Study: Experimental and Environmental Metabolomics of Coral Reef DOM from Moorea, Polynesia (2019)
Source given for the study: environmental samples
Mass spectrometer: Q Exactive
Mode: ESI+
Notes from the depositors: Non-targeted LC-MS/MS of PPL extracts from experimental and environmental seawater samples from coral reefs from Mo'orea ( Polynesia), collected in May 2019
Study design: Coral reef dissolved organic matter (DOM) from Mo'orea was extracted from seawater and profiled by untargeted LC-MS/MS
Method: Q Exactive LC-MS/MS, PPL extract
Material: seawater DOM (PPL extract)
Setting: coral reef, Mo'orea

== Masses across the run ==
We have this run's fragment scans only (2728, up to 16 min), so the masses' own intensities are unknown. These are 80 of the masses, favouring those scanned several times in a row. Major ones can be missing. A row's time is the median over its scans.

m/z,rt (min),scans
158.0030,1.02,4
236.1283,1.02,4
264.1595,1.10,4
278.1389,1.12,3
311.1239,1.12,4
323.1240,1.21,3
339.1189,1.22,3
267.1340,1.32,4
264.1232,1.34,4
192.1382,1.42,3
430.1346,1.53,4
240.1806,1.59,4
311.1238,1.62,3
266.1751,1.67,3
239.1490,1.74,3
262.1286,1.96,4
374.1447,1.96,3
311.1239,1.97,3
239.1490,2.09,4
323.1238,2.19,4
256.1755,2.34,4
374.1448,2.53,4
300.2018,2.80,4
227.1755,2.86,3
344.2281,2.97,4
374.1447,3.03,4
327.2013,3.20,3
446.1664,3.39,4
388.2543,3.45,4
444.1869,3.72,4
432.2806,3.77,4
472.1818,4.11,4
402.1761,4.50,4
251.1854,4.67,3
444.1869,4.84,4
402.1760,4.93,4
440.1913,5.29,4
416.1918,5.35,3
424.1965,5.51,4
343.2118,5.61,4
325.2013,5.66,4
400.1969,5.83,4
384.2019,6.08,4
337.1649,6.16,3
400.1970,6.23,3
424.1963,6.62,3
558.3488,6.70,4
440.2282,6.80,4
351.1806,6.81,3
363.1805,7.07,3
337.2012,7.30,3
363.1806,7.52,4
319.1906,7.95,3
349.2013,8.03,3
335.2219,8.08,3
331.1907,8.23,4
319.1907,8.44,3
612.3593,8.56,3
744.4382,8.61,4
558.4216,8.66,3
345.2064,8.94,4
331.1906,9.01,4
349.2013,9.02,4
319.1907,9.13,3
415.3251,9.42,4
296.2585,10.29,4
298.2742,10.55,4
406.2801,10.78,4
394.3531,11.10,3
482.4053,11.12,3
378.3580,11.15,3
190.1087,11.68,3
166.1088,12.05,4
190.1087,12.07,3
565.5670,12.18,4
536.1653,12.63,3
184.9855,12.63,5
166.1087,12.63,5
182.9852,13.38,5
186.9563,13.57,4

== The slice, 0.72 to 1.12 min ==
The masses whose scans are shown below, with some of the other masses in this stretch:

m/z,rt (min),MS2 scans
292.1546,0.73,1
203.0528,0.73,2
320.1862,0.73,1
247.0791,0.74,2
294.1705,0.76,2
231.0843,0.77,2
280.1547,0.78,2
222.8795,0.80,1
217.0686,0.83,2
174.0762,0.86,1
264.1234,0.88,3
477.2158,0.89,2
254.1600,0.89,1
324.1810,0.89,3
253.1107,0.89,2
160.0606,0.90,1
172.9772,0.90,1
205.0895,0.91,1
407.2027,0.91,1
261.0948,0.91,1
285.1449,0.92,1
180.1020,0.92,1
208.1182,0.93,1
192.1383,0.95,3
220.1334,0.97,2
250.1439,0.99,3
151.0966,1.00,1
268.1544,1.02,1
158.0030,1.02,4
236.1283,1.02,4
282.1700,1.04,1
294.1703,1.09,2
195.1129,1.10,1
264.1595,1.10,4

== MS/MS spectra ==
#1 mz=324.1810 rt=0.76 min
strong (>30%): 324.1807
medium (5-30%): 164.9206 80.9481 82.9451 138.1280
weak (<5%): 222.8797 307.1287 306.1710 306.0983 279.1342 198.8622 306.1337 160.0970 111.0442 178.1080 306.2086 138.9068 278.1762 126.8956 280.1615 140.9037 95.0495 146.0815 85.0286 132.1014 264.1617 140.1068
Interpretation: Ion formula probably C17H26NO5+. A better scan would help confirm this.

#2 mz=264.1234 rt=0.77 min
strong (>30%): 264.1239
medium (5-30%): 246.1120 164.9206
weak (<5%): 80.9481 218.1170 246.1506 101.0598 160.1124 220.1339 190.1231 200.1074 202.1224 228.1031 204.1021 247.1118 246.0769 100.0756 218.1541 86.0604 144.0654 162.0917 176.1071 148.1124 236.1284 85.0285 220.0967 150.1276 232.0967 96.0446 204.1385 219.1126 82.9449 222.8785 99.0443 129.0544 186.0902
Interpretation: Ion formula probably C14H18NO4+.
Peak formulas, by exact mass: 85.0285 C4H5O2+; 86.0604 C4H8NO+; 96.0446 C5H6NO+; 99.0443 C5H7O2+; 100.0756 C5H10NO+; 101.0598 C5H9O2+; 129.0544 C6H9O3+; 144.0654 C6H10NO3+; 148.1124 C10H14N+; 150.1276 C10H16N+; 160.1124 C11H14N+; 162.0917 C10H12NO+; 176.1071 C11H14NO+; 190.1231 C12H16NO+; 200.1074 C13H14NO+; 202.1224 C13H16NO+; 204.1021 C12H14NO2+; 218.1170 C13H16NO2+; 220.0967 C12H14NO3+; 220.1339 C13H18NO2+; 228.1031 C14H14NO2+; 232.0967 C13H14NO3+; 236.1284 C13H18NO3+; 246.1120 C14H16NO3+; 264.1239 C14H18NO4+ precursor

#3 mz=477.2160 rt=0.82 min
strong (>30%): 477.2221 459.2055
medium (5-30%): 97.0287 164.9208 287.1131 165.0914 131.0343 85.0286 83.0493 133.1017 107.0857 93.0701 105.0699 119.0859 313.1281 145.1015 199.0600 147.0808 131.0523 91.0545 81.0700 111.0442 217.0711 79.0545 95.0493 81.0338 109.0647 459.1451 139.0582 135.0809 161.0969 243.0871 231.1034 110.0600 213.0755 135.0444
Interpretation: Losses from the precursor: H2O to 459.2055. By mass alone: 165.0914 C10H13O2+, 145.1015 C11H13+, 135.0809 C9H11O+, 133.1017 C10H13+, 131.0343 C5H7O4+, 119.0859 C9H11+, 111.0442 C6H7O2+, 110.0600 C6H8NO+, 109.0647 C7H9O+, 107.0857 C8H11+, 105.0699 C8H9+, 97.0287 C5H5O2+, 95.0493 C6H7O+, 93.0701 C7H9+, 91.0545 C7H7+, 85.0286 C4H5O2+, 83.0493 C5H7O+, 81.0700 C6H9+, 81.0338 C5H5O+, 79.0545 C6H7+.

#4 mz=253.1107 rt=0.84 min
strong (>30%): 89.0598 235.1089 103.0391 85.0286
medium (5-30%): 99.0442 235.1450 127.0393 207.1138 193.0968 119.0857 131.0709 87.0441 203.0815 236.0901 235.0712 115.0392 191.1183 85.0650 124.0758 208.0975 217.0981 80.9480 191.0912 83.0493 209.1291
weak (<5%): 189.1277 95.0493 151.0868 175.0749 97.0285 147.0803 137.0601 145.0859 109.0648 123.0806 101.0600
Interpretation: By mass alone: 124.0758 C7H10NO+, 119.0857 C9H11+, 103.0391 C4H7O3+, 89.0598 C4H9O2+, 87.0441 C4H7O2+, 85.0650 C5H9O+, 83.0493 C5H7O+.

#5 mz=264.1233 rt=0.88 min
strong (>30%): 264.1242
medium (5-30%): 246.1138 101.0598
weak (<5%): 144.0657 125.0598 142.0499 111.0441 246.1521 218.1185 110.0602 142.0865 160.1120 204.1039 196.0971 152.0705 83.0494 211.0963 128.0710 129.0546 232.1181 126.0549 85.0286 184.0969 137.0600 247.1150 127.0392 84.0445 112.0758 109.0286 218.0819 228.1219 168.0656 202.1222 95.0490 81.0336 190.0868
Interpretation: Composition C14H18NO4+; not identified further.
Peak formulas, by exact mass: 81.0336 C5H5O+; 83.0494 C5H7O+; 84.0445 C4H6NO+; 85.0286 C4H5O2+; 95.0490 C6H7O+; 101.0598 C5H9O2+; 109.0286 C6H5O2+; 110.0602 C6H8NO+; 111.0441 C6H7O2+; 112.0758 C6H10NO+; 125.0598 C7H9O2+; 126.0549 C6H8NO2+; 127.0392 C6H7O3+; 128.0710 C6H10NO2+; 129.0546 C6H9O3+; 137.0600 C8H9O2+; 142.0499 C6H8NO3+; 142.0865 C7H12NO2+; 144.0657 C6H10NO3+; 152.0705 C8H10NO2+; 160.1120 C11H14N+; 168.0656 C8H10NO3+; 184.0969 C9H14NO3+; 190.0868 C11H12NO2+; 196.0971 C10H14NO3+; 202.1222 C13H16NO+; 211.0963 C11H15O4+; 218.0819 C12H12NO3+; 218.1185 C13H16NO2+; 264.1242 C14H18NO4+ precursor

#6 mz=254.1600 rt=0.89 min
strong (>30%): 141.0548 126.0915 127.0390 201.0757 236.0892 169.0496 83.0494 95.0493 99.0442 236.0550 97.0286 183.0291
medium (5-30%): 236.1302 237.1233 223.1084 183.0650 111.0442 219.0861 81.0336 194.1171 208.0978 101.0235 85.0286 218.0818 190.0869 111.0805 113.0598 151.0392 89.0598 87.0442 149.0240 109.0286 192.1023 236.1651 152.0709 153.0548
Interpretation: Composition C10H24NO6+; not identified further. A better scan would help confirm this.
Peak formulas, by exact mass: 81.0336 C5H5O+; 83.0494 C5H7O+; 85.0286 C4H5O2+; 87.0442 C4H7O2+; 89.0598 C4H9O2+; 95.0493 C6H7O+; 97.0286 C5H5O2+; 99.0442 C5H7O2+; 101.0235 C4H5O3+; 109.0286 C6H5O2+; 111.0442 C6H7O2+; 111.0805 C7H11O+; 113.0598 C6H9O2+; 127.0390 C6H7O3+; 141.0548 C7H9O3+; 152.0709 C8H10NO2+

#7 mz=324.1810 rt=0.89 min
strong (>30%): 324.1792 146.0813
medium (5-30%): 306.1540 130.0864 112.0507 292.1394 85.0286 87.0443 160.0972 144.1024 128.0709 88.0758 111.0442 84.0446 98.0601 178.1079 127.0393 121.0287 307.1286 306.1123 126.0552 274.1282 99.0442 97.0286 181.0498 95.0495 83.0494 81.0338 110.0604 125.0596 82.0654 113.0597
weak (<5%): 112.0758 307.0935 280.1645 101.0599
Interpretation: Ion formula probably C17H26NO5+. A better scan would help confirm this.
Peak formulas, by exact mass: 81.0338 C5H5O+; 83.0494 C5H7O+; 85.0286 C4H5O2+; 87.0443 C4H7O2+; 95.0495 C6H7O+; 97.0286 C5H5O2+; 99.0442 C5H7O2+; 101.0599 C5H9O2+; 111.0442 C6H7O2+; 113.0597 C6H9O2+; 121.0287 C7H5O2+; 125.0596 C7H9O2+; 127.0393 C6H7O3+; 160.0972 C7H14NO3+; 178.1079 C7H16NO4+; 181.0498 C9H9O4+; 324.1792 C17H26NO5+ precursor

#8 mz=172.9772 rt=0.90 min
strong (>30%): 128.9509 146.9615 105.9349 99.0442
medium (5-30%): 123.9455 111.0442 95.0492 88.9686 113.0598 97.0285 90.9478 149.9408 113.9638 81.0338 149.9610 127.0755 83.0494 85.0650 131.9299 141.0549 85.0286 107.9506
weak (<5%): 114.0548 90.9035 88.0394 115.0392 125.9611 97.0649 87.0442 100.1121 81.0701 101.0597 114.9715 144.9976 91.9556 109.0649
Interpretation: Likely iron adduct ion: FeC4H7NO3+.

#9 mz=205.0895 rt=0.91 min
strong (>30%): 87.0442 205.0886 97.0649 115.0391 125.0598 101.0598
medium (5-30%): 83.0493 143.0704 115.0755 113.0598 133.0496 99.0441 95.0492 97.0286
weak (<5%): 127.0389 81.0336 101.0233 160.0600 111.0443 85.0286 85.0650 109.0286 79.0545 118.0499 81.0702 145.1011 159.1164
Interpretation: Formula only (level 4): ion C9H17O3S+; adduct uncertain.
Peak formulas, by exact mass: 81.0336 C5H5O+; 83.0493 C5H7O+; 87.0442 C4H7O2+; 95.0492 C6H7O+; 97.0286 C5H5O2+; 97.0649 C6H9O+; 99.0441 C5H7O2+; 101.0233 C4H5O3+; 101.0598 C5H9O2+; 113.0598 C6H9O2+; 115.0391 C5H7O3+; 115.0755 C6H11O2+; 125.0598 C7H9O2+; 127.0389 C6H7O3+; 143.0704 C7H11O3+; 205.0886 C9H17O3S+ precursor

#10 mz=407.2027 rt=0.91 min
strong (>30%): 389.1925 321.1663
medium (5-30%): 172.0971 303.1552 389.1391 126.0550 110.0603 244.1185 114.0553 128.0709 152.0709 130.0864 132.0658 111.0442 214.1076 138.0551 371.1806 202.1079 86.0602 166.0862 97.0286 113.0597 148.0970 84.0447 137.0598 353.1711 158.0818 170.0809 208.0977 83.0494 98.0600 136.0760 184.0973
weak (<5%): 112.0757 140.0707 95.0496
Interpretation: C17H31N2O9+ fits the precursor's mass; [M+H]+ of C17H30N2O9. Structure not assigned.
Peak formulas, by exact mass: 83.0494 C5H7O+; 84.0447 C4H6NO+; 86.0602 C4H8NO+; 95.0496 C6H7O+; 97.0286 C5H5O2+; 98.0600 C5H8NO+; 110.0603 C6H8NO+; 111.0442 C6H7O2+; 112.0757 C6H10NO+; 113.0597 C6H9O2+; 114.0553 C5H8NO2+; 126.0550 C6H8NO2+; 128.0709 C6H10NO2+; 130.0864 C6H12NO2+; 132.0658 C5H10NO3+; 136.0760 C8H10NO+; 137.0598 C8H9O2+; 138.0551 C7H8NO2+; 140.0707 C7H10NO2+; 148.0970 C6H14NO3+; 152.0709 C8H10NO2+; 158.0818 C7H12NO3+; 166.0862 C9H12NO2+; 170.0809 C8H12NO3+; 172.0971 C8H14NO3+; 184.0973 C9H14NO3+; 202.1079 C9H16NO4+; 208.0977 C11H14NO3+; 214.1076 C10H16NO4+; 244.1185 C11H18NO5+; 303.1552 C13H23N2O6+; 321.1663 C13H25N2O7+; 353.1711 C17H25N2O6+; 371.1806 C17H27N2O7+; 389.1925 C17H29N2O8+

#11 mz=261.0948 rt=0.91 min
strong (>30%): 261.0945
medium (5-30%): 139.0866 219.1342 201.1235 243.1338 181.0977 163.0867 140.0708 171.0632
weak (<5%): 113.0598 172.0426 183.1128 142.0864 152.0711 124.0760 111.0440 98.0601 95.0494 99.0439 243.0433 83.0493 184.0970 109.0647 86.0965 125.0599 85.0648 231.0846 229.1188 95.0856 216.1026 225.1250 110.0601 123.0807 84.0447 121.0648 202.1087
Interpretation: By mass alone: 152.0711 C8H10NO2+, 142.0864 C7H12NO2+, 140.0708 C7H10NO2+, 139.0866 C7H11N2O+, 125.0599 C7H9O2+, 124.0760 C7H10NO+, 123.0807 C8H11O+, 121.0648 C8H9O+, 111.0440 C6H7O2+, 110.0601 C6H8NO+, 109.0647 C7H9O+, 99.0439 C5H7O2+, 98.0601 C5H8NO+, 95.0856 C7H11+, 95.0494 C6H7O+, 86.0965 C5H12N+, 85.0648 C5H9O+, 84.0447 C4H6NO+, 83.0493 C5H7O+.

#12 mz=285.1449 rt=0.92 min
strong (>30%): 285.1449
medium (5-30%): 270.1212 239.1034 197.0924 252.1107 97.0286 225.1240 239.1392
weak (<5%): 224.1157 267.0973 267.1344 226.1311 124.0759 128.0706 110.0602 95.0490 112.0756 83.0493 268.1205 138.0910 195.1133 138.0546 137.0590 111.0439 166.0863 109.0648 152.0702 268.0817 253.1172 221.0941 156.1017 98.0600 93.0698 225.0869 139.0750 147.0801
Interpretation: [M+H]+ of C13H20N2O5, probably Palythene, CC=CNC1=C(OC)C(=NCC(=O)O)CC(O)(CO)C1.
Peak formulas, by exact mass: 83.0493 C5H7O+; 93.0698 C7H9+; 95.0490 C6H7O+; 97.0286 C5H5O2+; 98.0600 C5H8NO+; 109.0648 C7H9O+; 110.0602 C6H8NO+; 111.0439 C6H7O2+; 112.0756 C6H10NO+; 124.0759 C7H10NO+; 128.0706 C6H10NO2+; 137.0590 C8H9O2+; 138.0546 C7H8NO2+; 138.0910 C8H12NO+; 139.0750 C8H11O2+; 147.0801 C10H11O+; 152.0702 C8H10NO2+; 156.1017 C8H14NO2+; 166.0863 C9H12NO2+; 195.1133 C10H15N2O2+; 197.0924 C9H13N2O3+; 224.1157 C11H16N2O3+•; 225.0869 C10H13N2O4+; 225.1240 C11H17N2O3+ (piece *N=C1CC(O)(CO)CC(NC=CC)=C1OC); 226.1311 C11H18N2O3+•; 239.1034 C11H15N2O4+; 239.1392 C12H19N2O3+; 252.1107 C12H16N2O4+•; 267.1344 C13H19N2O4+; 270.1212 C12H18N2O5+•; 285.1449 C13H21N2O5+ precursor
Candidates for C13H20N2O5 [M+H]+, with the chance of each: 0.71 Palythene, CC=CNC1=C(OC)C(=NCC(=O)O)CC(O)(CO)C1; 0.29 something else

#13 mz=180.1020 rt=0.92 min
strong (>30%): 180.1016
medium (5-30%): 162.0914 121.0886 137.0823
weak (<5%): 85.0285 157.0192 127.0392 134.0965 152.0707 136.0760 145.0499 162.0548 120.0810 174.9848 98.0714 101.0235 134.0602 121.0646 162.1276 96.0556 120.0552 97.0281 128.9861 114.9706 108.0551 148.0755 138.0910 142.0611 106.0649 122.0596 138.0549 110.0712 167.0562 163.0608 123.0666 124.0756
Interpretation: Losses from the precursor: H2O to 162.0914, C2H4 to 152.0707, CH2O2 to 134.0965, C2H4O2 to 120.0810. By mass alone: 152.0707 C8H10NO2+, 148.0755 C9H10NO+, 138.0910 C8H12NO+, 138.0549 C7H8NO2+, 137.0823 C6H9N4+, 136.0760 C8H10NO+, 134.0965 C9H12N+, 124.0756 C7H10NO+, 123.0666 C5H7N4+, 121.0646 C8H9O+, 120.0810 C8H10N+, 110.0712 C5H8N3+, 106.0649 C7H8N+, 97.0281 C5H5O2+, 85.0285 C4H5O2+.

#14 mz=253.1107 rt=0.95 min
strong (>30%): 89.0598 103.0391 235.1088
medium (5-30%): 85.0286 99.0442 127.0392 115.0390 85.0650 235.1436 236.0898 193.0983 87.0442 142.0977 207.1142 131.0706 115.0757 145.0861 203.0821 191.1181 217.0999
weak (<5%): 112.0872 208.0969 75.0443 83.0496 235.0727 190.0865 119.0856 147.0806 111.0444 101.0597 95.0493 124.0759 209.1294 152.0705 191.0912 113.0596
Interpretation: By mass alone: 145.0861 C7H13O3+, 142.0977 C6H12N3O+, 131.0706 C6H11O3+, 115.0757 C6H11O2+, 103.0391 C4H7O3+, 89.0598 C4H9O2+, 87.0442 C4H7O2+, 85.0650 C5H9O+.

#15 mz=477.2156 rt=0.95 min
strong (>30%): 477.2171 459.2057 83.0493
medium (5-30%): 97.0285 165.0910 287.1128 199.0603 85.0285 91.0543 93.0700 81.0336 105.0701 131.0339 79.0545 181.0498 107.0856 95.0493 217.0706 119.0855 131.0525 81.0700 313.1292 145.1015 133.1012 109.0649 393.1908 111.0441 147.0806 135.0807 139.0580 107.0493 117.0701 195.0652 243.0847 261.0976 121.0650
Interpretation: Losses from the precursor: H2O to 459.2057. By mass alone: 145.1015 C11H13+, 135.0807 C9H11O+, 133.1012 C10H13+, 131.0339 C5H7O4+, 121.0650 C8H9O+, 119.0855 C9H11+, 117.0701 C9H9+, 111.0441 C6H7O2+, 109.0649 C7H9O+, 107.0856 C8H11+, 107.0493 C7H7O+, 105.0701 C8H9+, 97.0285 C5H5O2+, 95.0493 C6H7O+, 93.0700 C7H9+, 91.0543 C7H7+, 85.0285 C4H5O2+, 83.0493 C5H7O+, 81.0700 C6H9+, 81.0336 C5H5O+, 79.0545 C6H7+. Ranked ion formulas (unconfirmed): C22H37O9S+ 0.35.

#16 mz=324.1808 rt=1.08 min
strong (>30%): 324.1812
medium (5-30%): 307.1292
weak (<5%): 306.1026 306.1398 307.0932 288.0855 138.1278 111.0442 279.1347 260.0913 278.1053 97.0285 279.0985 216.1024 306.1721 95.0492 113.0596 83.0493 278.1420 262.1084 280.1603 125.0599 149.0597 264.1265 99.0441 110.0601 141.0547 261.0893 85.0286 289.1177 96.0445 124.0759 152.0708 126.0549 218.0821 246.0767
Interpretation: Ion formula probably C17H26NO5+. A better scan would help confirm this.

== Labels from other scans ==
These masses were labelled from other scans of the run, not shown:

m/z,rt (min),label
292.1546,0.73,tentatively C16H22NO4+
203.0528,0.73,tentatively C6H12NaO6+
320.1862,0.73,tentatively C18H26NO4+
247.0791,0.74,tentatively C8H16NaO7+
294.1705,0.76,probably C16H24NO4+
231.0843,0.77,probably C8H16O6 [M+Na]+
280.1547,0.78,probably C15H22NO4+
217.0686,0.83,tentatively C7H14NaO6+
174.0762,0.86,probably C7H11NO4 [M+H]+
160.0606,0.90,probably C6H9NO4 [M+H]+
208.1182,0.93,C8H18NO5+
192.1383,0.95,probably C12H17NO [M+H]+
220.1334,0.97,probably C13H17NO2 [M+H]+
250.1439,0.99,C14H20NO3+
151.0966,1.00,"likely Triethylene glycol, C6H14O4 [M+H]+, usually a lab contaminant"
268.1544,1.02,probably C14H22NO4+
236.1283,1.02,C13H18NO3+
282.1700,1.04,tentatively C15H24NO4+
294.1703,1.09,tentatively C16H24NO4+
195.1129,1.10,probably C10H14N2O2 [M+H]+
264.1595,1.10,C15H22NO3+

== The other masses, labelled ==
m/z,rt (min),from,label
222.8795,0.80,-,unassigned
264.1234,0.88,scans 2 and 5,tentatively C14H18NO4+
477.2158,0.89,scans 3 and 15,unassigned
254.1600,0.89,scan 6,probably C10H24NO6+
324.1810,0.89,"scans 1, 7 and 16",tentatively C17H26NO5+
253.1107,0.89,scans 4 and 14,unassigned
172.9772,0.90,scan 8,probably an iron adduct ion
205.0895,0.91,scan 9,C9H17O3S+
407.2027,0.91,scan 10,probably C17H30N2O9 [M+H]+
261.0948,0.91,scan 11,unassigned
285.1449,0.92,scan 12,"likely Palythene, C13H20N2O5 [M+H]+"
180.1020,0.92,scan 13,unassigned
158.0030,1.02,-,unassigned